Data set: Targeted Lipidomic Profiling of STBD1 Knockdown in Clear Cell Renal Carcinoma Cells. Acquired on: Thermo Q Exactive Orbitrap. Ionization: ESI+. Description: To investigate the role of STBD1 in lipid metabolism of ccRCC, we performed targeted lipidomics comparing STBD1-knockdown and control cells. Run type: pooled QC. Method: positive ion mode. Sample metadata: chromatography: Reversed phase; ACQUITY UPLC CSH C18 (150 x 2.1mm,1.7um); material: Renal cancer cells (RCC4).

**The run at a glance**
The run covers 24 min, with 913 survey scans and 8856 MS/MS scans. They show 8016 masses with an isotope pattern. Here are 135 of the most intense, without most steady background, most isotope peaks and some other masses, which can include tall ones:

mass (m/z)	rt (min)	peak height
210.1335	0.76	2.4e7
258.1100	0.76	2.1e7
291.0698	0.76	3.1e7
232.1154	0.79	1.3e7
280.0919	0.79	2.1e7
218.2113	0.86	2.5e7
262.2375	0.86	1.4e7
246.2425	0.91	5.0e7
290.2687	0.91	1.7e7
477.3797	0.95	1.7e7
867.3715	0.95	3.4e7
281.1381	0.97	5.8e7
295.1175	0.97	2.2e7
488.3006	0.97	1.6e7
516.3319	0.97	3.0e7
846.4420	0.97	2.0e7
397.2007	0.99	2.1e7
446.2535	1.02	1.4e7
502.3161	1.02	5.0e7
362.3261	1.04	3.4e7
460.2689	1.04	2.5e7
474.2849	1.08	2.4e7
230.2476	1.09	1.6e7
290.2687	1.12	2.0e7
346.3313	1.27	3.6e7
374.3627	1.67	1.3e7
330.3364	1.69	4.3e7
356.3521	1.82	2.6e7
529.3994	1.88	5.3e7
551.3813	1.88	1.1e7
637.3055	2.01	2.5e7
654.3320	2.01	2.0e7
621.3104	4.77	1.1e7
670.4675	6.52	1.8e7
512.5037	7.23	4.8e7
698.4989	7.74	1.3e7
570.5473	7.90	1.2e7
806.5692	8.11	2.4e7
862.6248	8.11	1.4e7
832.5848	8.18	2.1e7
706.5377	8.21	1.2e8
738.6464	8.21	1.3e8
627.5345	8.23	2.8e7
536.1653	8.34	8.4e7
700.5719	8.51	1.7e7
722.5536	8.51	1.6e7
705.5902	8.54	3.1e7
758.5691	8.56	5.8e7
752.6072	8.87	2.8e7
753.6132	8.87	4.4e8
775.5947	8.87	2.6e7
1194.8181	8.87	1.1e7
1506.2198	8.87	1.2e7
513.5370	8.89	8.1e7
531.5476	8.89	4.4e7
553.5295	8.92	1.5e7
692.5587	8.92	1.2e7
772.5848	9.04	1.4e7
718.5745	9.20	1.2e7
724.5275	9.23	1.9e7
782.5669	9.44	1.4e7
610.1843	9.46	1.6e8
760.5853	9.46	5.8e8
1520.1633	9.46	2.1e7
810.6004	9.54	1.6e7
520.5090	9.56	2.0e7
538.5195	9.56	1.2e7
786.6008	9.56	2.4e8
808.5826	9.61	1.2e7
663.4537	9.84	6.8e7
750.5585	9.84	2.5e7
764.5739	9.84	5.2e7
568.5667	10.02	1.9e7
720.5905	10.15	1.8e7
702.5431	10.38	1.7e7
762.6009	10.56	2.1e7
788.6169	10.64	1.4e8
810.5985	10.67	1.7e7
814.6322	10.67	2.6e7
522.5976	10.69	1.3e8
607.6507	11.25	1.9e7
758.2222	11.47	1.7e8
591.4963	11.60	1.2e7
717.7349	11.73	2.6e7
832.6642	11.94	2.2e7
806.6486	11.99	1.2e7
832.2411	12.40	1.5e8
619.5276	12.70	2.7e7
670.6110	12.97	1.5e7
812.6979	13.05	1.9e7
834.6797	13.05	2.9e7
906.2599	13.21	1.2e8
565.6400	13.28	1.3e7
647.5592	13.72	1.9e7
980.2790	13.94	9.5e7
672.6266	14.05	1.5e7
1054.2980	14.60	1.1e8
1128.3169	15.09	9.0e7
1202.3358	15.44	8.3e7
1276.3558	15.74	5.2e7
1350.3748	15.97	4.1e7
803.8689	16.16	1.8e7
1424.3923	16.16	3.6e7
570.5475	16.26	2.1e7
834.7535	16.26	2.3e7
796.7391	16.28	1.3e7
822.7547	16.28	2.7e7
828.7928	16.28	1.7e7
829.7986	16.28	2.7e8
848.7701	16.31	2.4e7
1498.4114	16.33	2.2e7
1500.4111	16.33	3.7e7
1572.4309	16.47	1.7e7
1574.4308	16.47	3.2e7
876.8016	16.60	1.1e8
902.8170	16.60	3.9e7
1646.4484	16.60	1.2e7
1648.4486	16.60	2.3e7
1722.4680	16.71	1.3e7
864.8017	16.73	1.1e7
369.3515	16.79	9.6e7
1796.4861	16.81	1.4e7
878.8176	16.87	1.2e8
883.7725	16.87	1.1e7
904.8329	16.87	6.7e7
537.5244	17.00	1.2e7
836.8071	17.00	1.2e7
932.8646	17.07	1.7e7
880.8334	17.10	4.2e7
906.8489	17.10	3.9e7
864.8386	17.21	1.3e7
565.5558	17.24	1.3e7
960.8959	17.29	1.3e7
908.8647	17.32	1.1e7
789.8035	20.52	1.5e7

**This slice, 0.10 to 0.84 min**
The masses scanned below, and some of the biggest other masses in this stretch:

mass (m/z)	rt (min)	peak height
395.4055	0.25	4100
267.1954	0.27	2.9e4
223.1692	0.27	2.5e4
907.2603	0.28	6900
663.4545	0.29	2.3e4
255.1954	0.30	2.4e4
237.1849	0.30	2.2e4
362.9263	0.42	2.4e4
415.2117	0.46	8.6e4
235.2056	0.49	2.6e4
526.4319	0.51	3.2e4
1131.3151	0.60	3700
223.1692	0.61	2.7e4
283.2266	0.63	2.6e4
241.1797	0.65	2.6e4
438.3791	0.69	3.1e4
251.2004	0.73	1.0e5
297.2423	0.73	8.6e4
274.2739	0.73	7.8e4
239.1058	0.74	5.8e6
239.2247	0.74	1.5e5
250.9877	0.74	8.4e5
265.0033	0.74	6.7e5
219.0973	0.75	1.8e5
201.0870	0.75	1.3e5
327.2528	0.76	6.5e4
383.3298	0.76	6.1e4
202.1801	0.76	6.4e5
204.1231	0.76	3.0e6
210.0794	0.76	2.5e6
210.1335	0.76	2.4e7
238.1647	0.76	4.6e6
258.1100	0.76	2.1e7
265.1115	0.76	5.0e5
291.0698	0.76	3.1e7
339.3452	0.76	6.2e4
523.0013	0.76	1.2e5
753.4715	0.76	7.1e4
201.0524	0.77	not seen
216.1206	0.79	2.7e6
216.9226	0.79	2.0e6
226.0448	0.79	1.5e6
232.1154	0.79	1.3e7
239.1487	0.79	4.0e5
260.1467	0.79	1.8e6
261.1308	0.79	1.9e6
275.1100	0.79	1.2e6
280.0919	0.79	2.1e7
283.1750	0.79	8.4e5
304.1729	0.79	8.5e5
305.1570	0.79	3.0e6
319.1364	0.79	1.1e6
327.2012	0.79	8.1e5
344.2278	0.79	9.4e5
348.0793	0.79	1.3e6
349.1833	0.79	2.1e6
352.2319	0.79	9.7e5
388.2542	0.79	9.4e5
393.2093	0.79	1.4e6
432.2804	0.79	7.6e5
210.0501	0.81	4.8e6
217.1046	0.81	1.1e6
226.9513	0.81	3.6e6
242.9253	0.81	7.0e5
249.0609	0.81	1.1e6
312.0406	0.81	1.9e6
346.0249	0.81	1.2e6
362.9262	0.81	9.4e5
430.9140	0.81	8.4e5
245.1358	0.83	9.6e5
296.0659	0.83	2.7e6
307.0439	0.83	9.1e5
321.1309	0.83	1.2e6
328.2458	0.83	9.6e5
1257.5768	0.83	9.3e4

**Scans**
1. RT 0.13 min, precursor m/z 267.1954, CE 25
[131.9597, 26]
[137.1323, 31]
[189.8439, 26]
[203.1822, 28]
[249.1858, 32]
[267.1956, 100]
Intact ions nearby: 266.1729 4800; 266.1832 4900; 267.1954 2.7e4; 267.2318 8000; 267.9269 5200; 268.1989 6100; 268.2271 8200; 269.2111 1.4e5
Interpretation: Composition C16H27O3+; not identified further.

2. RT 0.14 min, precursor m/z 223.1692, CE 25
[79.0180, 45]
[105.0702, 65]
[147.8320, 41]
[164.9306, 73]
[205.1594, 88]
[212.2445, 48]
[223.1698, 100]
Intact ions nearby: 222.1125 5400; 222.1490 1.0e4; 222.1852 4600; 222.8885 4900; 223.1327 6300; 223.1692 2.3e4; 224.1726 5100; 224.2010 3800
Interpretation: [M+H]+ of C14H22O2; best candidate, uncertain: 1-[2-(1-hydroxycyclohexyl)ethynyl]cyclohexan-1-ol, OC1(C#CC2(O)CCCCC2)CCCCC1. Confidence 0.59.
Structure candidates for C14H22O2 [M+H]+, most likely first: 1-[2-(1-hydroxycyclohexyl)ethynyl]cyclohexan-1-ol, OC1(C#CC2(O)CCCCC2)CCCCC1 (0.59); C=C1CC23CC(C)CC(O)C2(C)CCC1O3 (0.05); something else (0.36)
Assigned peaks: 223.1698: C14H23O2+ precursor; 205.1594: C14H21O+ (loss of H2O); 105.0702: C8H9+; 79.0180: C5H3O+

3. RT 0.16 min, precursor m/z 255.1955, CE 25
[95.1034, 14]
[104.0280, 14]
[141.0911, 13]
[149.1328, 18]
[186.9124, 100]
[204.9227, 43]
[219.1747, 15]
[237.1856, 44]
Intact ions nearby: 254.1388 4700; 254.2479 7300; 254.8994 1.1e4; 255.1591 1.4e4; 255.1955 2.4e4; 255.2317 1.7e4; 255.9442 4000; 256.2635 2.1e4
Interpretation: Tentative composition C15H27O3+. This scan alone may not settle the call. Some main peaks are unassigned, so the spectrum may be mixed. The spectrum may be mixed.

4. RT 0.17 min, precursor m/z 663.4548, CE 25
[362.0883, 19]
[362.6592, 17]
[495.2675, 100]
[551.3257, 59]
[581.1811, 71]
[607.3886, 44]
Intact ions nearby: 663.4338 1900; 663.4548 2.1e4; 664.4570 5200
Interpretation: Composition C42H64O4P+; not identified further. This scan alone may not settle the call.

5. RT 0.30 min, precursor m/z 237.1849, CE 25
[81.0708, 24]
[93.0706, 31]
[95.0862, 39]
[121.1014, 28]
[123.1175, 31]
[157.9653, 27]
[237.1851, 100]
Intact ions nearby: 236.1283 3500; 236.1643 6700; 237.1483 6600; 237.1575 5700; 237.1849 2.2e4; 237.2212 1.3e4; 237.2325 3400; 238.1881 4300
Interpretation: Composition C15H25O2+; not identified further. Confidence 0.99.
Structure candidates for C15H24O2 [M+H]+, most likely first: Latia luciferin, CC(=COC=O)CCC1=C(C)CCCC1(C)C (0.39); CCOC(=O)C(C)=CC1C(C)=CCCC1(C)C (0.09); ethyl (E)-4-(2,6,6-trimethylcyclohexen-1-yl)but-2-enoate, CCOC(=O)C=CCC1=C(C)CCCC1(C)C (0.04); something else (0.48)
Assigned peaks: 237.1851: C15H25O2+ precursor; 123.1175: C9H15+; 121.1014: C9H13+; 95.0862: C7H11+; 93.0706: C7H9+; 81.0708: C6H9+

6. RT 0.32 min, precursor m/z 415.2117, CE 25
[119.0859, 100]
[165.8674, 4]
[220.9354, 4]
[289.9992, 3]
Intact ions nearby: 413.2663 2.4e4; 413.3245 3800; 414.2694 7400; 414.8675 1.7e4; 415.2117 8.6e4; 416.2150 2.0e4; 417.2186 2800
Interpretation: Composition C24H31O6+; not identified further. Confidence 0.92.
Assigned peaks: 119.0859: C9H11+

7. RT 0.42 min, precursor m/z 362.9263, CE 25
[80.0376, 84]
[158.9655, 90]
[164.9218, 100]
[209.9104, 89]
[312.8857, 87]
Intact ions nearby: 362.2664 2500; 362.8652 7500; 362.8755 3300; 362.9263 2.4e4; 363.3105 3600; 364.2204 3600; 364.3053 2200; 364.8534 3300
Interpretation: Likely salt cluster ion. Confidence 0.65.

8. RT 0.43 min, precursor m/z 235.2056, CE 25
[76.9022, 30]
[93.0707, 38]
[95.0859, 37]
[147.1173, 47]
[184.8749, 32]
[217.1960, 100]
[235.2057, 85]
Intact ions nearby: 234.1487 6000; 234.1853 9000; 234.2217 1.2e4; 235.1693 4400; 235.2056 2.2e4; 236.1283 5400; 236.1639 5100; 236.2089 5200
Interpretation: Composition C16H27O+; not identified further. Confidence 0.96.
Assigned peaks: 235.2057: C16H27O+ precursor; 217.1960: C16H25+ (loss of H2O); 147.1173: C11H15+ (loss of C5H12O); 95.0859: C7H11+; 93.0707: C7H9+

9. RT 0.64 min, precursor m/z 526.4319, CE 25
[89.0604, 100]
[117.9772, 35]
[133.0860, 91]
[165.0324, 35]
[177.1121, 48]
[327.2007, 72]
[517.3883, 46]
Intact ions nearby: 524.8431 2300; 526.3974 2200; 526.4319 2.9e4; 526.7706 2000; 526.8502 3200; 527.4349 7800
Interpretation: Ion C27H60NO8+, likely [M+NH4]+ of C27H56O8; structure open. Confidence 0.95.
Structure candidates for C27H56O8 [M+NH4]+, most likely first: CCCCCCCCCCCCCOCCOCCOCCOCCOCCOCCOCCO (0.19); CCCCCCCCCCCC(C)OCCOCCOCCOCCOCCOCCOCCO (in silico) (0.10); something else (0.71)

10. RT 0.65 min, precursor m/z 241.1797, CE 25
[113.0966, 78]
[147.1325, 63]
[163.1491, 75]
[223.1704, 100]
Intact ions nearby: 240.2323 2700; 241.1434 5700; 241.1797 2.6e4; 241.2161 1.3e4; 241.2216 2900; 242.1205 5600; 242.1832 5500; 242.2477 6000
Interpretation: Composition C14H25O3+; not identified further. Confidence 0.94.
Assigned peaks: 223.1704: C14H23O2+ (loss of H2O); 163.1491: C12H19+ (loss of C2H6O3); 113.0966: C7H13O+

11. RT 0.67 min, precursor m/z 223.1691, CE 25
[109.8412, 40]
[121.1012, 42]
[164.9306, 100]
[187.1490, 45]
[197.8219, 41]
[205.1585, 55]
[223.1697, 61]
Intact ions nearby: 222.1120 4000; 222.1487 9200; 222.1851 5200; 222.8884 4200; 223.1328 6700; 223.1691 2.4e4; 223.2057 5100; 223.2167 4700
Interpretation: Tentative composition C14H23O2+. The spectrum may be mixed.

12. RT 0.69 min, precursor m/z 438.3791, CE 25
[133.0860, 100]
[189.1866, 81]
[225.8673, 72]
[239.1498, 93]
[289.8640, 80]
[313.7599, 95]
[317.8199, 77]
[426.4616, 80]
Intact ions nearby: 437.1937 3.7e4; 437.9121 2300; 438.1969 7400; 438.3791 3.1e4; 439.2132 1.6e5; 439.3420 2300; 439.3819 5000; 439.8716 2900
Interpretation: Tentative composition C23H52NO6+.

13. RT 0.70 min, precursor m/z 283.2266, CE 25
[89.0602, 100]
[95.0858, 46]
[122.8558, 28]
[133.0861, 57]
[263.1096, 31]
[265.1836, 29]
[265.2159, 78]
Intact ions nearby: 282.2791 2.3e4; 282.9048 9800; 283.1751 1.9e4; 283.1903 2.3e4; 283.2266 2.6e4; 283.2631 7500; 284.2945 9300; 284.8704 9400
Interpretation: Tentative composition C17H31O3+. This scan alone may not settle the call. Confidence 0.86. The spectrum may be mixed.
Assigned peaks: 95.0858: C7H11+

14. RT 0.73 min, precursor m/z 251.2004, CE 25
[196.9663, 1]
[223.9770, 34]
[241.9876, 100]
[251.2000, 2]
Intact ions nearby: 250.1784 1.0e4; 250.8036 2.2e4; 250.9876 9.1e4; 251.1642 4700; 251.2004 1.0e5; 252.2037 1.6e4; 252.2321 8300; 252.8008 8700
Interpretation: Tentative composition C16H27O2+. This scan alone may not settle the call. Some main peaks are unassigned, so the spectrum may be mixed. The spectrum may be mixed.

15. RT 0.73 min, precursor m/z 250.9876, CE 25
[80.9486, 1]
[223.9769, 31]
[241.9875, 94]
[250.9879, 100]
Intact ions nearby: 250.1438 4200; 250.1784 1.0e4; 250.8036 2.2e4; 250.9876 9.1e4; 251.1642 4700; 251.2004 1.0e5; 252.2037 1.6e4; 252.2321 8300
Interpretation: Likely inorganic or metal-containing ion. This scan alone may not settle the call. Confidence 0.78. The spectrum may be mixed.

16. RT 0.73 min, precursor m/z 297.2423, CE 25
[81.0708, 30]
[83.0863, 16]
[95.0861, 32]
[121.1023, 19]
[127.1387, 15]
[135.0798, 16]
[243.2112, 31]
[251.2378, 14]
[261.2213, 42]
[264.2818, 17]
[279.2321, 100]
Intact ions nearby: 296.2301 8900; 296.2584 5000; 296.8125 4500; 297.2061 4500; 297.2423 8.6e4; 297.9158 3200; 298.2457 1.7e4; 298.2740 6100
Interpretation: Composition C18H33O3+; not identified further.

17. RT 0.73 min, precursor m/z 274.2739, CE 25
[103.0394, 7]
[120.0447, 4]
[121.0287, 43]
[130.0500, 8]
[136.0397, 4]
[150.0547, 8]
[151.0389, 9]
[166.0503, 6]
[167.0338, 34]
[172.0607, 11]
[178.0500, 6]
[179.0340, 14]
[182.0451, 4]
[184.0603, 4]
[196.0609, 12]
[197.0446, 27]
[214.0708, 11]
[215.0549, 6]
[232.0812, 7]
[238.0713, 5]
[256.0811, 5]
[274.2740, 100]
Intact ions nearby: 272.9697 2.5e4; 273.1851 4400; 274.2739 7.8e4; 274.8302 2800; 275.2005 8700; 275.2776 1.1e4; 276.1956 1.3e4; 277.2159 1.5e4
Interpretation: Tentative composition C16H36NO2+. This scan alone may not settle the call.

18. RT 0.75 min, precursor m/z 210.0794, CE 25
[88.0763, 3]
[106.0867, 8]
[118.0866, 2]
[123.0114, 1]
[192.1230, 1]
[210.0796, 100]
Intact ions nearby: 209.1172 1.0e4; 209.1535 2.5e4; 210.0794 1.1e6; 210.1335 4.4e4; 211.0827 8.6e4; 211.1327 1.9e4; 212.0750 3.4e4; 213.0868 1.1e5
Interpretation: Tentative composition C7H16NO4S+. Confidence 0.79.
Assigned peaks: 210.0796: C7H16NO4S+ precursor; 123.0114: C3H7O3S+ (loss of C4H9NO); 118.0866: C5H12NO2+ (loss of C2H4O2S); 106.0867: C4H12NO2+; 88.0763: C4H10NO+

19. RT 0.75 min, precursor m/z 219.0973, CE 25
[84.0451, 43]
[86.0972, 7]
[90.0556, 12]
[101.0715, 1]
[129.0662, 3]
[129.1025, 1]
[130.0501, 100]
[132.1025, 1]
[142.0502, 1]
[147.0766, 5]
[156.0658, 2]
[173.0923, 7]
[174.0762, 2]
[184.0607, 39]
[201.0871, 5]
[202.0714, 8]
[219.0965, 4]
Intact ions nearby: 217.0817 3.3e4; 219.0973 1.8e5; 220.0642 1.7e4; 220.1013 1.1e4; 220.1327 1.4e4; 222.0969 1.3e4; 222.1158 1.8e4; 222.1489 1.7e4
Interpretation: Ion C8H15N2O5+, likely [M+H]+ of C8H14N2O5; structure open. Confidence 0.98.
Structure candidates for C8H14N2O5 [M+H]+, most likely first: N-lactoylglutamine, CC(O)C(=O)NC(CCC(N)=O)C(=O)O (0.49); something else (0.51)
Assigned peaks: 219.0965: C8H15N2O5+ precursor; 202.0714: C8H12NO5+ (loss of NH3); 201.0871: C8H13N2O4+ (loss of H2O); 184.0607: C8H10NO4+ (loss of H2O + NH3); 173.0923: C7H13N2O3+ (loss of CH2O2); 147.0766: C5H11N2O3+ (loss of C3H4O2); 130.0501: C5H8NO3+ (loss of C3H7NO2); 90.0556: C3H8NO2+; 86.0972: C5H12N+; 84.0451: C4H6NO+

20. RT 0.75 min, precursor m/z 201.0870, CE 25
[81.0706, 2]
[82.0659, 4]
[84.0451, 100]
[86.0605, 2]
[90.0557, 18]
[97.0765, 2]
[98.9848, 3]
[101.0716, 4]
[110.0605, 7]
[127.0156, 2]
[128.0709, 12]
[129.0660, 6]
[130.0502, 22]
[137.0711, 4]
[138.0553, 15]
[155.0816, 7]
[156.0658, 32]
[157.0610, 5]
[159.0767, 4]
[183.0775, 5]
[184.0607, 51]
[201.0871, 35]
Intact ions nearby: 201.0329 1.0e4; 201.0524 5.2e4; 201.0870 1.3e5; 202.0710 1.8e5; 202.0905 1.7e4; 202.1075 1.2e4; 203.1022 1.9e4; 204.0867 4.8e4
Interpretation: Composition C8H13N2O4+; not identified further. Confidence 0.99.
Assigned peaks: 201.0871: C8H13N2O4+ precursor; 184.0607: C8H10NO4+ (loss of NH3); 183.0775: C8H11N2O3+ (loss of H2O); 157.0610: C6H9N2O3+ (loss of C2H4O); 156.0658: C7H10NO3+ (loss of CH3NO); 155.0816: C7H11N2O2+ (loss of CH2O2); 138.0553: C7H8NO2+ (loss of CH5NO2); 130.0502: C5H8NO3+ (loss of C3H5NO); 129.0660: C5H9N2O2+ (loss of C3H4O2); 128.0709: C6H10NO2+ (loss of C2H3NO2); 110.0605: C6H8NO+ (loss of C2H5NO3); 101.0716: C4H9N2O+; 90.0557: C3H8NO2+; 84.0451: C4H6NO+

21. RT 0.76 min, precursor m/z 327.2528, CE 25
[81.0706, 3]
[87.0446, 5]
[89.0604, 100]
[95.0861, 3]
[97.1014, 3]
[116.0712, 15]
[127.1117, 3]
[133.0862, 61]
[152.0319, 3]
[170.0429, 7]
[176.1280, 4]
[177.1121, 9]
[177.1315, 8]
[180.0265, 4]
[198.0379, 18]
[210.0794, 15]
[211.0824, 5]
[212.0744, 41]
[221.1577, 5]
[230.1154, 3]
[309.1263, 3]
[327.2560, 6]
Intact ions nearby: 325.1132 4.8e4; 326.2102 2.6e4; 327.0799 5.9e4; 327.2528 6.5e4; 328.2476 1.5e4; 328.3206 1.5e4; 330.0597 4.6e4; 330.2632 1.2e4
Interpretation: Tentative composition C19H35O4+. Confidence 0.57.
Assigned peaks: 327.2560: C19H35O4+ precursor; 87.0446: C4H7O2+

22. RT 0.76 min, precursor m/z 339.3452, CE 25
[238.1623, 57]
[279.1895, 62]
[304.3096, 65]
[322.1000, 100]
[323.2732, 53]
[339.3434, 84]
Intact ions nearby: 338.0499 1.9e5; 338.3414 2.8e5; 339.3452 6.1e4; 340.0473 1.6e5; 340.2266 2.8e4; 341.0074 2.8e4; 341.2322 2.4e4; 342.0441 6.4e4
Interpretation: Composition C22H44NO+; not identified further. What was isolated is the M+1 isotope of that ion.

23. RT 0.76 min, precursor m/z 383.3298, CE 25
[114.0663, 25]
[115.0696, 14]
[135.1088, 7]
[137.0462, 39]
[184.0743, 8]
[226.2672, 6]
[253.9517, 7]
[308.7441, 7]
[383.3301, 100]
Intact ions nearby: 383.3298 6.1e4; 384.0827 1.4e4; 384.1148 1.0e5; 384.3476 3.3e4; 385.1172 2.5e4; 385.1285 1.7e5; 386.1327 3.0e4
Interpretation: By mass alone: 137.0462 C5H5N4O+, 114.0663 C4H8N3O+.

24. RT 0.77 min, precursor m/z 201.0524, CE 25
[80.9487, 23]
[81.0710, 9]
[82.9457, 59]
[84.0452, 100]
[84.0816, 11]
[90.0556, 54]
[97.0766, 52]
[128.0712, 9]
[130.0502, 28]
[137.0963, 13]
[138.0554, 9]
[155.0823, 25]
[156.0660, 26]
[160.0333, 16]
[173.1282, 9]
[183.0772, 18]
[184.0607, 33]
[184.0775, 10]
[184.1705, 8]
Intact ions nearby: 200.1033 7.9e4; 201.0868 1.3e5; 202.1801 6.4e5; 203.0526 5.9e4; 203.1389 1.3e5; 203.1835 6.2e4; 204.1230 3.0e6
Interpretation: By mass alone: 138.0554 C7H8NO2+, 130.0502 C5H8NO3+, 97.0766 C5H9N2+, 90.0556 C3H8NO2+, 84.0452 C4H6NO+.

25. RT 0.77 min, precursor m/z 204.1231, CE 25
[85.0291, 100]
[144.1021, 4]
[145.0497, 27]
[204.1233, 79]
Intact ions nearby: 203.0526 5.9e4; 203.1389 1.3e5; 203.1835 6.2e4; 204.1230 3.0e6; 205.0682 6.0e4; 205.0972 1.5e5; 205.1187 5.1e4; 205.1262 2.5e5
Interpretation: Composition C9H18NO4+; not identified further. Confidence 1.00.
Assigned peaks: 204.1233: C9H18NO4+ precursor; 145.0497: C6H9O4+ (loss of C3H9N); 144.1021: C7H14NO2+ (loss of C2H4O2); 85.0291: C4H5O2+

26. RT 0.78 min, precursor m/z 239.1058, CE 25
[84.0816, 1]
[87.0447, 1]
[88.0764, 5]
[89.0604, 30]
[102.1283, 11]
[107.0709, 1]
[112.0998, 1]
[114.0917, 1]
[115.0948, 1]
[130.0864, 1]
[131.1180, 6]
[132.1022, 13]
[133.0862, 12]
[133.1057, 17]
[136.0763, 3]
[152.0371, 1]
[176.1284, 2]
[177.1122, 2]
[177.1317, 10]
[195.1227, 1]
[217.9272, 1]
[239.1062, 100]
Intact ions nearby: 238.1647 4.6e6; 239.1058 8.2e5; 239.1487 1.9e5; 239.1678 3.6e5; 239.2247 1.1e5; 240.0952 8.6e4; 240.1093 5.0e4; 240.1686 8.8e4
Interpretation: Tentative composition C8H19N2O4S+. This spectrum alone may not be enough to confirm it. Confidence 0.74.
Structure candidates for C8H18N2O4S [M+H]+, most likely first: 4-(2-Hydroxyethyl)-1-piperazineethanesulfonic acid, O=S(=O)(O)CCN1CCN(CCO)CC1 (0.35); something else (0.65)
Assigned peaks: 239.1062: C8H19N2O4S+ precursor; 177.1122: C8H17O4+ (loss of H2N2S); 176.1284: C8H18NO3+ (loss of HNOS); 136.0763: C8H10NO+; 133.1057: C7H17S+; 133.0862: C6H13O3+; 132.1022: C6H14NO2+; 131.1180: C6H15N2O+; 102.1283: C6H16N+; 89.0604: C4H9O2+; 88.0764: C4H10NO+

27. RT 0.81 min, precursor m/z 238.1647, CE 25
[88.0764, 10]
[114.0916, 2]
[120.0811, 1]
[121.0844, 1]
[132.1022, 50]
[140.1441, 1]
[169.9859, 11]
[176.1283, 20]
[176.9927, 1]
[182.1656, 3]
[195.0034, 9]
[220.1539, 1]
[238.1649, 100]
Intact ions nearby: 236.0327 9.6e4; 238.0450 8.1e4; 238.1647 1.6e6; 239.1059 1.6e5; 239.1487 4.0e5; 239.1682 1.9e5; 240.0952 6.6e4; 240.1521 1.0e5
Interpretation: Ion C10H24NO5+, likely [M+H]+ of C10H23NO5; structure open. Confidence 0.98.
Structure candidates for C10H23NO5 [M+H]+, most likely first: OCCOCCOCCN(CCO)CCO (0.12); OCCOCCNCCOCCOCCO (0.09); something else (0.79)
Assigned peaks: 238.1649: C10H24NO5+ precursor; 176.1283: C8H18NO3+ (loss of C2H6O2); 132.1022: C6H14NO2+; 114.0916: C6H12NO+; 88.0764: C4H10NO+

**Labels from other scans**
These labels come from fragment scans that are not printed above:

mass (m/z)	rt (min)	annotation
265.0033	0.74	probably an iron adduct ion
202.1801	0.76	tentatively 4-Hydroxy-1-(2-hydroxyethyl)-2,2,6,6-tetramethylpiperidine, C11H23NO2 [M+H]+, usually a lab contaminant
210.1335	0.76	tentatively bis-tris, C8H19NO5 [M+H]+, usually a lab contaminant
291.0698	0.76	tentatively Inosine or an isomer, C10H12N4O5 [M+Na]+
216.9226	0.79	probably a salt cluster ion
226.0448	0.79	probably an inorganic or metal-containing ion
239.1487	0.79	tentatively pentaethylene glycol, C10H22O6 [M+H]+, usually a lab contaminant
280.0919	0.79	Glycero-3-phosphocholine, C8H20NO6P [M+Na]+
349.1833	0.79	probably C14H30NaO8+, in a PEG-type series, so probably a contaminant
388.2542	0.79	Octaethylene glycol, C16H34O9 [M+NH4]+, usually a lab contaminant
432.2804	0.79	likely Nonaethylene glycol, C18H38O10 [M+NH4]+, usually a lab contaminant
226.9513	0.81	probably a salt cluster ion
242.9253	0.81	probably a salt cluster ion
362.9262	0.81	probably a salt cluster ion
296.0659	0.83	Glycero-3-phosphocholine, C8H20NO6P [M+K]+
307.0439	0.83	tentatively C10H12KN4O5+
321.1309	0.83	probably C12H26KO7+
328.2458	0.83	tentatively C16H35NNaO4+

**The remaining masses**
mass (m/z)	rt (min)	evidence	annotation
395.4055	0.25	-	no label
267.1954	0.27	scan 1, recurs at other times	probably C16H27O3+ (perhaps background, or a peak's tail)
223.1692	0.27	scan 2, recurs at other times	tentatively 1-[2-(1-hydroxycyclohexyl)ethynyl]cyclohexan-1-ol, C14H22O2 [M+H]+ (perhaps background, or a peak's tail)
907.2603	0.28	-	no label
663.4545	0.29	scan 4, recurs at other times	probably C42H64O4P+ (perhaps background, or a peak's tail)
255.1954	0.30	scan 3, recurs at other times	tentatively C15H27O3+ (the spectrum may be mixed) (perhaps background, or a peak's tail)
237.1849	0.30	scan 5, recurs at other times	C15H25O2+ (perhaps background, or a peak's tail)
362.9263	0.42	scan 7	probably a salt cluster ion
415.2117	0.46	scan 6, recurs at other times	C24H31O6+ (perhaps background, or a peak's tail)
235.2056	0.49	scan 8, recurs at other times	C16H27O+ (perhaps background, or a peak's tail)
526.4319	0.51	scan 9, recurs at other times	probably C27H56O8 [M+NH4]+ (perhaps background, or a peak's tail)
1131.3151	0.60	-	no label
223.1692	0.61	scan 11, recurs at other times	tentatively C14H23O2+ (the spectrum may be mixed) (perhaps background, or a peak's tail)
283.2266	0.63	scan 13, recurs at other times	tentatively C17H31O3+ (the spectrum may be mixed) (perhaps background, or a peak's tail)
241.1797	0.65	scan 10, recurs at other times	C14H25O3+ (perhaps background, or a peak's tail)
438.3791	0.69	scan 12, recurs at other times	tentatively C23H52NO6+ (perhaps background, or a peak's tail)
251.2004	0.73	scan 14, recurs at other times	tentatively C16H27O2+ (the spectrum may be mixed) (perhaps background, or a peak's tail)
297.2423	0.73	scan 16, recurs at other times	probably C18H33O3+ (perhaps background, or a peak's tail)
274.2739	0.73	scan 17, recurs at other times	tentatively C16H36NO2+ (perhaps background, or a peak's tail)
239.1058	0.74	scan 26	tentatively C8H19N2O4S+
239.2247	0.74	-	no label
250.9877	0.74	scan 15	probably an inorganic or metal-containing ion
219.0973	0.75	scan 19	probably C8H14N2O5 [M+H]+
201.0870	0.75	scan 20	C8H13N2O4+
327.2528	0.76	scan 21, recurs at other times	tentatively C19H35O4+ (perhaps background, or a peak's tail)
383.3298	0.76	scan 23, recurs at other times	no label (perhaps background, or a peak's tail)
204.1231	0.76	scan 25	C9H18NO4+
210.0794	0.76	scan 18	tentatively C7H16NO4S+
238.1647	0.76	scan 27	probably C10H23NO5 [M+H]+
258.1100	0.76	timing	probably [M+H]+ of the molecule that gives 280.0919 (Glycero-3-phosphocholine)
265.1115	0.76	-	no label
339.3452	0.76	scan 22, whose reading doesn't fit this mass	no label
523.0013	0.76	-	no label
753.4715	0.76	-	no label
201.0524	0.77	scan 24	no label
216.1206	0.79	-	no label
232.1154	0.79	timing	probably [M+Na]+ of the molecule that gives 210.1335 (tentatively bis-tris), usually a lab contaminant
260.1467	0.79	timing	probably [M+Na]+ of the molecule that gives 238.1647 (C10H23NO5)
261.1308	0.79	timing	probably [M+Na]+ of the molecule that gives 239.1487 (tentatively pentaethylene glycol), usually a lab contaminant
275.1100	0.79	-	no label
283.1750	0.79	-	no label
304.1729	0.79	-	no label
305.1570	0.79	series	probably a PEG-type polymer or detergent, one of a series 44.026 Da apart in neutral mass
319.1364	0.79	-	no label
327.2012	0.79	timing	probably [M+H]+ of the molecule that gives 349.1833 (C14H30O8), in a PEG-type series, so probably a contaminant
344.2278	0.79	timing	probably [M+NH4]+ of the molecule that gives 349.1833 (C14H30O8), in a PEG-type series, so probably a contaminant
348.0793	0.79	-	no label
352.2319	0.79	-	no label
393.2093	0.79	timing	probably [M+Na]+ of the molecule that gives 388.2542 (Octaethylene glycol), usually a lab contaminant
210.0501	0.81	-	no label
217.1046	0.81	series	probably a PEG-type polymer or detergent, one of a series 44.026 Da apart in neutral mass
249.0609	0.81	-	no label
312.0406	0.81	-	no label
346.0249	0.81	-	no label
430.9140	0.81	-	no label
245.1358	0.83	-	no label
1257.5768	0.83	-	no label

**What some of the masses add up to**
- At 0.76 min, 2 masses probably come from one molecule, tentatively bis-tris (C8H19NO5), usually a lab contaminant: 210.1335 [M+H]+ and 232.1154 [M+Na]+.
- At 0.76 min, 2 masses probably come from one molecule, C10H23NO5: 238.1647 [M+H]+ and 260.1467 [M+Na]+.
- At 0.79 min, 2 masses probably come from one molecule, Glycero-3-phosphocholine (C8H20NO6P): 280.0919 [M+Na]+ and 258.1100 [M+H]+.
- At 0.79 min, 2 masses probably come from one molecule, Octaethylene glycol (C16H34O9), usually a lab contaminant: 388.2542 [M+NH4]+ and 393.2093 [M+Na]+.
- At 0.79 min, 2 masses probably come from one molecule, tentatively pentaethylene glycol (C10H22O6), usually a lab contaminant: 239.1487 [M+H]+ and 261.1308 [M+Na]+.
- At 0.79 min, 3 masses probably come from one molecule, C14H30O8, in a PEG-type series, so probably a contaminant: 349.1833 [M+Na]+, 327.2012 [M+H]+ and 344.2278 [M+NH4]+.